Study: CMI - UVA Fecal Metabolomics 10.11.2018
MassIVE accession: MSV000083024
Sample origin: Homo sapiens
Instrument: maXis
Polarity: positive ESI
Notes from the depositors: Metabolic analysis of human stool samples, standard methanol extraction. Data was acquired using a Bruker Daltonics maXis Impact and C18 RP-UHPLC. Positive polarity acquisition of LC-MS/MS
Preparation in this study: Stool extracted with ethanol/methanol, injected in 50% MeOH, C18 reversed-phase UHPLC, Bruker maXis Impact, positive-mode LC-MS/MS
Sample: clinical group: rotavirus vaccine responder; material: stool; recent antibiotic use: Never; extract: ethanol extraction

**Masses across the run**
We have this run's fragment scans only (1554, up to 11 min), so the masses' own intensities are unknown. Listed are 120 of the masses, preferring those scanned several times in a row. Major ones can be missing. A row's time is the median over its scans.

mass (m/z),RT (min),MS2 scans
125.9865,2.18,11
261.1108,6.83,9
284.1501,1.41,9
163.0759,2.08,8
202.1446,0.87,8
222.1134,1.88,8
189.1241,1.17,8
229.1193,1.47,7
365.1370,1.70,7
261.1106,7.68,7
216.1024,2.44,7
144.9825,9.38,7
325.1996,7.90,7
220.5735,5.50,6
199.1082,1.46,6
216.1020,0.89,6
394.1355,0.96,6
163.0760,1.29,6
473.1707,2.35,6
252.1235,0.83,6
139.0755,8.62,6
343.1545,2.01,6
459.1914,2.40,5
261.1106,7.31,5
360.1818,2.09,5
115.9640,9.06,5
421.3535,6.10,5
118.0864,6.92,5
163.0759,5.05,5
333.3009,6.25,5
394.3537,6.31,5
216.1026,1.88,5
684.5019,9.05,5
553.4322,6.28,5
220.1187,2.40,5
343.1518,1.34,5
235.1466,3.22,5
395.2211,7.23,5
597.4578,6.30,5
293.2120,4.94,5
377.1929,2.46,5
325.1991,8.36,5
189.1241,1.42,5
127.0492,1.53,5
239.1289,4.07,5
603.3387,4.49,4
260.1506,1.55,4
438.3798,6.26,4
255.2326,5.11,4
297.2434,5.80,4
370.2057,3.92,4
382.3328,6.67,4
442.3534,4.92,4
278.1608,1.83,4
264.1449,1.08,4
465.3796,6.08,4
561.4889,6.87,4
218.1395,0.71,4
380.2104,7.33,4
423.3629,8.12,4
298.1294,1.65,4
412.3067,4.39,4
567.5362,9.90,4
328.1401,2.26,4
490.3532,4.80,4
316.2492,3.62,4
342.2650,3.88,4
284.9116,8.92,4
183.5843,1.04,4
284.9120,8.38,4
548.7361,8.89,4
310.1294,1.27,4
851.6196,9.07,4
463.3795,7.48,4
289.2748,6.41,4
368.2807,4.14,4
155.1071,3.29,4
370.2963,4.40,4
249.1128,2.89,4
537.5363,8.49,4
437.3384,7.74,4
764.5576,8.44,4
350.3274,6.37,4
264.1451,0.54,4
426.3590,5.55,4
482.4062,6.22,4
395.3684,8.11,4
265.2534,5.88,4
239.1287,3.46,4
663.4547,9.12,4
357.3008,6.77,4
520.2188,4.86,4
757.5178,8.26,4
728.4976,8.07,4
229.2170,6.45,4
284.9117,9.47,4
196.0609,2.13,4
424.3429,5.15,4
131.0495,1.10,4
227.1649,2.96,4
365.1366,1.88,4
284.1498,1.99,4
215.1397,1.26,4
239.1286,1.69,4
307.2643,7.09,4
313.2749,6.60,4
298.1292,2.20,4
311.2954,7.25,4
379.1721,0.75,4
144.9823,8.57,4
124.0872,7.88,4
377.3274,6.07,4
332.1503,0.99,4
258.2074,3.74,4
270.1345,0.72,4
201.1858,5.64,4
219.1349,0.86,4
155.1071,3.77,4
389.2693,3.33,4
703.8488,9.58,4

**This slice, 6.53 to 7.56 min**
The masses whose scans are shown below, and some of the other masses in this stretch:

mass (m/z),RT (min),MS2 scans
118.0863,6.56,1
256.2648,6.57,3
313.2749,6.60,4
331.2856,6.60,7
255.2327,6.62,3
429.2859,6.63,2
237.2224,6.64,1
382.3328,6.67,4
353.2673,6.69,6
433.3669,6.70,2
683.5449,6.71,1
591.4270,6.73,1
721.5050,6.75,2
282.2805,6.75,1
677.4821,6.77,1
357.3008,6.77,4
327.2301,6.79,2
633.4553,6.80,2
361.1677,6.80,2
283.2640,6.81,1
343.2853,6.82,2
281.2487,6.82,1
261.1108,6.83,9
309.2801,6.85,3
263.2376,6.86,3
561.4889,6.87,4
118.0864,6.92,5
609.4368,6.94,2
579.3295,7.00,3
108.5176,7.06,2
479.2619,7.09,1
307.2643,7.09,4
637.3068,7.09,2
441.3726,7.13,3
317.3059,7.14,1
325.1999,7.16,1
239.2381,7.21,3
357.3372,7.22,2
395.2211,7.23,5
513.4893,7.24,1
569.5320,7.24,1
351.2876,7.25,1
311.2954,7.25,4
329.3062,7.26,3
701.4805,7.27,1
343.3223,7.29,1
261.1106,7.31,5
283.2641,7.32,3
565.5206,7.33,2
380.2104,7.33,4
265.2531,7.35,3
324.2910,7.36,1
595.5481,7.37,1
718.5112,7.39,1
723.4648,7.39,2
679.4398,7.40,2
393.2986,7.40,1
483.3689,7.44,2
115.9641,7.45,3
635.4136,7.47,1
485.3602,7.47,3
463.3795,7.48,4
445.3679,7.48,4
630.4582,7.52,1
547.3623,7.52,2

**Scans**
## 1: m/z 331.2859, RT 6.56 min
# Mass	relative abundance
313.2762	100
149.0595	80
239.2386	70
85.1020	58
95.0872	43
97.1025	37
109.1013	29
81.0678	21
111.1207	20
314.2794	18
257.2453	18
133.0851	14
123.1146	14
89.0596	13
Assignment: The ion is C19H39O4+. This scan alone may not settle the call.

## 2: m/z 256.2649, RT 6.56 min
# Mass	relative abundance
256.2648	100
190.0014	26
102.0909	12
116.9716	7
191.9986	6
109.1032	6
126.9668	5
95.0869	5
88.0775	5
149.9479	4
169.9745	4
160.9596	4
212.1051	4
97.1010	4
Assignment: Ion formula probably C16H34NO+. This scan alone may not settle the call.

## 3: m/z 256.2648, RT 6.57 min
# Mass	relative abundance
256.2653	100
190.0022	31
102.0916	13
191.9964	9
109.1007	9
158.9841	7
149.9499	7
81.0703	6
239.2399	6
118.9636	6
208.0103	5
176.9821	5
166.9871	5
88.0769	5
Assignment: Ion formula probably C16H34NO+. This scan alone may not settle the call.

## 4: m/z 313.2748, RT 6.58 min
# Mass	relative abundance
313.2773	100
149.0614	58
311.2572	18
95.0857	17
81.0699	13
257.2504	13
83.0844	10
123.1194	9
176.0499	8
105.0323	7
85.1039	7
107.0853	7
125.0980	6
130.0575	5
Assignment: Low-mass fragments fit 107.0853 C8H11+, 95.0857 C7H11+, 81.0699 C6H9+.

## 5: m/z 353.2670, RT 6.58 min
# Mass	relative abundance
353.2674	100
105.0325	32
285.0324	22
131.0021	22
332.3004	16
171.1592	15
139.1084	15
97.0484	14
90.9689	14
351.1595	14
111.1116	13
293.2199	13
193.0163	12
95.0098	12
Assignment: Ion formula probably C19H38NaO4+. This ion alone may not settle the call. Some main peaks are unassigned, so the spectrum may be mixed.

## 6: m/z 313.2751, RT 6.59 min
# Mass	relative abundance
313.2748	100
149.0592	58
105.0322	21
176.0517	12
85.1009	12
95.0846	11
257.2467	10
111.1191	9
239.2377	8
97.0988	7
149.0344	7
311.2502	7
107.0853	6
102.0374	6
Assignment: Ion formula probably C19H37O3+.

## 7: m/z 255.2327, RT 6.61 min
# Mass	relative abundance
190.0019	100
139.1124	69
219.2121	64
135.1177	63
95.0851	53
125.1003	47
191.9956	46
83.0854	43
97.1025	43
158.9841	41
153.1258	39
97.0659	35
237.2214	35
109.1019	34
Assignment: The ion is C16H31O2+. Some main peaks are unassigned, so the spectrum may be mixed.

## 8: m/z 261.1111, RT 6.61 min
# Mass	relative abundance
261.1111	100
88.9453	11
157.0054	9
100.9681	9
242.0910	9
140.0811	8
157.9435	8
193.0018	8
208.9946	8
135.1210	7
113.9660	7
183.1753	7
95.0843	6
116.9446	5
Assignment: Ion formula probably C13H18NaO4+. This scan alone may not settle the call.

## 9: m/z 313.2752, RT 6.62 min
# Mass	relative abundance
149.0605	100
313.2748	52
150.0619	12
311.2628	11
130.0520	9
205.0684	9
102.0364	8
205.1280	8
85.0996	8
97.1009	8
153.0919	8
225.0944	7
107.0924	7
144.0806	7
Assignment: Ion formula probably C19H37O3+.

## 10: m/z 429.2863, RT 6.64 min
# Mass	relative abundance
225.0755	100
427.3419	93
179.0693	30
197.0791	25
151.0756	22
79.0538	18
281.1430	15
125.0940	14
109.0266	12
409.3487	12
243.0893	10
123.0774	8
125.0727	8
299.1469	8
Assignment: Ion formula probably C23H41O7+.

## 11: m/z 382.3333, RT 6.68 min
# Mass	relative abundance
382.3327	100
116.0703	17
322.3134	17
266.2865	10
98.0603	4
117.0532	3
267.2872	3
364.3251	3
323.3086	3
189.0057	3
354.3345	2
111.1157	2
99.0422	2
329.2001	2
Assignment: Ion C23H44NO3+, likely [M+H]+ of C23H43NO3; structure open.

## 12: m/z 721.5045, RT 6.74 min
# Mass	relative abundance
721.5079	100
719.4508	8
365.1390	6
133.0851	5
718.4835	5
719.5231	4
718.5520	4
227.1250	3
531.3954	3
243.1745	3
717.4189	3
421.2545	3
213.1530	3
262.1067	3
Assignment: Unknown.

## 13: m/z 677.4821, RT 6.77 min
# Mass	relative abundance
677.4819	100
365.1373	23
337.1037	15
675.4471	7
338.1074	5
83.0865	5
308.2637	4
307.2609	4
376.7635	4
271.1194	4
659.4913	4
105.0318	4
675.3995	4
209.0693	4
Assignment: Low-mass fragments fit 83.0865 C6H11+.

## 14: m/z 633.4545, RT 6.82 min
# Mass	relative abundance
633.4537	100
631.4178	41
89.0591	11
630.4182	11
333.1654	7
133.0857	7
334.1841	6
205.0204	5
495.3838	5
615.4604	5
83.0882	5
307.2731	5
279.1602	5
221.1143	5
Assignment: No confident match or formula.

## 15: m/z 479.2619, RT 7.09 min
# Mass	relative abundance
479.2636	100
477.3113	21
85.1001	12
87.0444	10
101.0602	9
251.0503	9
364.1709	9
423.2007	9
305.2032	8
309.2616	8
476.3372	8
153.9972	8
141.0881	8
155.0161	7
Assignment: Mass differences fit C4H8 to 423.2007. Low-mass fragments fit 101.0602 C5H9O2+, 87.0444 C4H7O2+.

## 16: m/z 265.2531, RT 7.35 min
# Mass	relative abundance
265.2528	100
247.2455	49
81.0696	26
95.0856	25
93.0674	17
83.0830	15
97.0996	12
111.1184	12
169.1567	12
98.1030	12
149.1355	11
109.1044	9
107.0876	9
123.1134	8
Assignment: The ion is C18H33O+. This scan alone may not settle the call.

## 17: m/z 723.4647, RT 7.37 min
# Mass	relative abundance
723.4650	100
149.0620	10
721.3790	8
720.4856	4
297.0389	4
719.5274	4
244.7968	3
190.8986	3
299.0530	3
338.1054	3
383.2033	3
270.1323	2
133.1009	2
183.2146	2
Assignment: Low-mass fragments fit 133.1009 C10H13+.

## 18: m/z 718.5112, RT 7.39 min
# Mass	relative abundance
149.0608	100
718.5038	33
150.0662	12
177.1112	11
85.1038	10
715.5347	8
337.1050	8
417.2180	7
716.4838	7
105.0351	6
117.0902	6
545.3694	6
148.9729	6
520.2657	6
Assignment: Ion formula probably C38H72NO11+. Confidence 0.57.
Fragment ions: 149.0608 C9H9O2+; 545.3694 C29H53O9+; 718.5038 C38H72NO11+ (precursor)

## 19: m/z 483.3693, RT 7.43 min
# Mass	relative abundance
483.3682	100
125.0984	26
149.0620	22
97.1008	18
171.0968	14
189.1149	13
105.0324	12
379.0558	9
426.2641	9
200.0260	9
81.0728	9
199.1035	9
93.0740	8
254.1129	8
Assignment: Ion formula probably C28H51O6+. This ion alone may not settle the call.

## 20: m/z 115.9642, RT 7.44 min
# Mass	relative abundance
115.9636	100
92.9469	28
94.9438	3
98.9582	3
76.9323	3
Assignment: Reads as inorganic or metal-containing ion. Confidence 0.65.

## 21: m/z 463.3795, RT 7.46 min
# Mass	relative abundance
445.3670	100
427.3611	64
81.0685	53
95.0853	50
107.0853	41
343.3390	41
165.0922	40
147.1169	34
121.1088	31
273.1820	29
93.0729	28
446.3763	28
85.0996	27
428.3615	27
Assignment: Ion formula probably C29H51O4+.

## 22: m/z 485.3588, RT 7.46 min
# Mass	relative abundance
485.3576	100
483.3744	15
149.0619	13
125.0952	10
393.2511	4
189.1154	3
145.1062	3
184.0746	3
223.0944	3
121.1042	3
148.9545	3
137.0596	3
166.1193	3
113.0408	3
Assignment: Unassigned.

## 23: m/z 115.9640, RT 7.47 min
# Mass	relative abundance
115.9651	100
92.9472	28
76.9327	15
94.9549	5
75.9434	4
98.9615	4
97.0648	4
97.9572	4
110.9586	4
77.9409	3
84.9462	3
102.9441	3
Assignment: Reads as inorganic or metal-containing ion. Confidence 0.80.

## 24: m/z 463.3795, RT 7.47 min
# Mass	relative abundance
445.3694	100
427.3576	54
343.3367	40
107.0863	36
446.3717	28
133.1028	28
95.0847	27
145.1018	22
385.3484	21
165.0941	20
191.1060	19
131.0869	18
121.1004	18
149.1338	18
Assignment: The ion is C29H51O4+. This scan alone may not settle the call.

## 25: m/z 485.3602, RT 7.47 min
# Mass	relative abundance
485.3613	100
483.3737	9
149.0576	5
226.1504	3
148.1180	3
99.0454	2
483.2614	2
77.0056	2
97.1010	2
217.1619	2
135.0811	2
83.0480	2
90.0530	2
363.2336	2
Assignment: Ion formula probably C29H50NaO4+. This ion alone may not settle the call.

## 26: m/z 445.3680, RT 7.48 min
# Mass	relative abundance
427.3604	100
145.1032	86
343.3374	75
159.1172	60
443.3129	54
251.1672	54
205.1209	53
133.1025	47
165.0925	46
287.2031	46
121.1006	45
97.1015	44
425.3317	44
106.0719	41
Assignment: Ion formula probably C29H49O3+.

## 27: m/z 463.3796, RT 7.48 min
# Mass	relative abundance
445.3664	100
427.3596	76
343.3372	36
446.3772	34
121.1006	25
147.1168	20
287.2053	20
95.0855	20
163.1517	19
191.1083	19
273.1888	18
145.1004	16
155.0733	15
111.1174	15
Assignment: The ion is C29H51O4+. This scan alone may not settle the call. Confidence 0.96.
Fragment ions: 95.0855 C7H11+; 111.1174 C8H15+; 121.1006 C9H13+; 147.1168 C11H15+; 343.3372 C25H43+; 427.3596 C29H47O2+ (loss of 2 H2O); 446.3772 C29H50O3+•
Possible structures for C29H50O4 [M+H]+ (probability): (3beta,22R,23R,24S)-3,22,23-Trihydroxystigmastan-6-one, CCC(C(C)C)C(O)C(O)C(C)C1CCC2C3CC(=O)C4CC(O)CCC4(C)C3CCC12C: 0.13; something else: 0.87

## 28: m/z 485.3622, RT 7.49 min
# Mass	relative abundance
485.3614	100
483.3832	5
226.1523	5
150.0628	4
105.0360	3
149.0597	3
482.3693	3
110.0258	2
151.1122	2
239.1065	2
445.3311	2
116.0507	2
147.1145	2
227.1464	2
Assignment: The ion is C29H50NaO4+. This ion alone may not settle the call.

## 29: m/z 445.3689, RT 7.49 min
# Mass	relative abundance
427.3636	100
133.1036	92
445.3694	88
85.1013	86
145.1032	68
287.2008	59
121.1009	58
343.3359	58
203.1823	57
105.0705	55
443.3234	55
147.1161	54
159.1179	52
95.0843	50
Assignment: Ion formula probably C29H49O3+.

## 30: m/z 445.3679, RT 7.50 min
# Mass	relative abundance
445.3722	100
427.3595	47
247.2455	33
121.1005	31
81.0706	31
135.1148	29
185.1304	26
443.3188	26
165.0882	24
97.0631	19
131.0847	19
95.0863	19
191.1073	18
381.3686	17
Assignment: Low-mass fragments fit 95.0863 C7H11+, 81.0706 C6H9+.

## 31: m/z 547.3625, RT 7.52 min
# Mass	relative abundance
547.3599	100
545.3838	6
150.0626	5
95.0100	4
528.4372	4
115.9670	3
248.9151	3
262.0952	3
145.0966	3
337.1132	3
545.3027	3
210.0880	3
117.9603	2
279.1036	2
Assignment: Ion formula probably C30H52NaO7+. This ion alone may not settle the call.

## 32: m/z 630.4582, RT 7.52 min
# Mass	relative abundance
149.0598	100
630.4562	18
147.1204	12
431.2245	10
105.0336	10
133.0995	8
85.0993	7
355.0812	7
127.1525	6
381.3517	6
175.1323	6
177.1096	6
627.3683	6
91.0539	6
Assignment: Ion formula probably C34H64NO9+. Confidence 0.55.
Fragment ions: 91.0539 C7H7+; 105.0336 C7H5O+; 149.0598 C9H9O2+; 175.1323 C9H19O3+; 630.4562 C34H64NO9+ (precursor)

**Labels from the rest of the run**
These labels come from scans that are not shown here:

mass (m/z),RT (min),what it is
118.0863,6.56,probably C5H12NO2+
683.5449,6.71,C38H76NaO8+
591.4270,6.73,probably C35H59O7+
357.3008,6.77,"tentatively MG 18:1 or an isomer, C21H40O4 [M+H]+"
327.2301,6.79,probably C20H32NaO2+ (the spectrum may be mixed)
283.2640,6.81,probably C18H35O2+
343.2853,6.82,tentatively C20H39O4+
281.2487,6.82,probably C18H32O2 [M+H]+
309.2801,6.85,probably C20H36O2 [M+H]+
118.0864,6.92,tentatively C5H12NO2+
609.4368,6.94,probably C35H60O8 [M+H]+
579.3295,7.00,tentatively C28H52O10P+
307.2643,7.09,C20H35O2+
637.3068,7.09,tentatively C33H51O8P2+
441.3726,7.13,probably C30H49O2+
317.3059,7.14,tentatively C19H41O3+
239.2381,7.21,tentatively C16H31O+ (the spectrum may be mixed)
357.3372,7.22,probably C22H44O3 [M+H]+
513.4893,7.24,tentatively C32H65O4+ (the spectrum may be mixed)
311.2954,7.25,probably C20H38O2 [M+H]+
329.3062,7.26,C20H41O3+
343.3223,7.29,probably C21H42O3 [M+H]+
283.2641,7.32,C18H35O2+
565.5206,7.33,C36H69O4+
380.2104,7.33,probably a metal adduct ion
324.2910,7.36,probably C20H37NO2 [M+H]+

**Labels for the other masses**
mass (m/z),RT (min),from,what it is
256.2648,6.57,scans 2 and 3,tentatively C16H34NO+
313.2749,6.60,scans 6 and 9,tentatively C19H37O3+
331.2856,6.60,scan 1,probably C19H39O4+
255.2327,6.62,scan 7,probably C16H31O2+ (the spectrum may be mixed)
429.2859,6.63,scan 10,tentatively C23H41O7+
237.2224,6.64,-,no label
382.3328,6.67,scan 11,probably C23H43NO3 [M+H]+
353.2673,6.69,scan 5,tentatively C19H38NaO4+ (the spectrum may be mixed)
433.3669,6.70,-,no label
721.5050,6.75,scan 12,no label
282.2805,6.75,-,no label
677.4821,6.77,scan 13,no label
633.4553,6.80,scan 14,no label
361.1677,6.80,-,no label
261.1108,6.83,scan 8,tentatively C13H18NaO4+
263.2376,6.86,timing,probably [M+H-H2O]+ of the molecule that gives 281.2487 (C18H32O2)
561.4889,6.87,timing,probably [2M+H]+ of the molecule that gives 281.2487 (C18H32O2)
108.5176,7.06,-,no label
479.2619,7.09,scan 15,no label
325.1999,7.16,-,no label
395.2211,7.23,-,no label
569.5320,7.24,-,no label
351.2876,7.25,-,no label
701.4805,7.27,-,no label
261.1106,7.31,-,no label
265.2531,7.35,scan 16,probably C18H33O+
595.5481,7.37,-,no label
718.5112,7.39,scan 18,tentatively C38H72NO11+
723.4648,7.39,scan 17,no label
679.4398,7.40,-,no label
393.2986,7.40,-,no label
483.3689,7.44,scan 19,tentatively C28H51O6+
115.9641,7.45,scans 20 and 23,probably an inorganic or metal-containing ion
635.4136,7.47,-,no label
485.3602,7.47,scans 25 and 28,tentatively C29H50NaO4+
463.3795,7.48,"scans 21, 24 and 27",tentatively C29H51O4+
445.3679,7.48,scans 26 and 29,tentatively C29H49O3+
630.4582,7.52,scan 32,tentatively C34H64NO9+
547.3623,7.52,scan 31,tentatively C30H52NaO7+

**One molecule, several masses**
- At 6.82 min, 3 masses probably come from one molecule, C18H32O2: 281.2487 [M+H]+, 263.2376 [M+H-H2O]+ and 561.4889 [2M+H]+.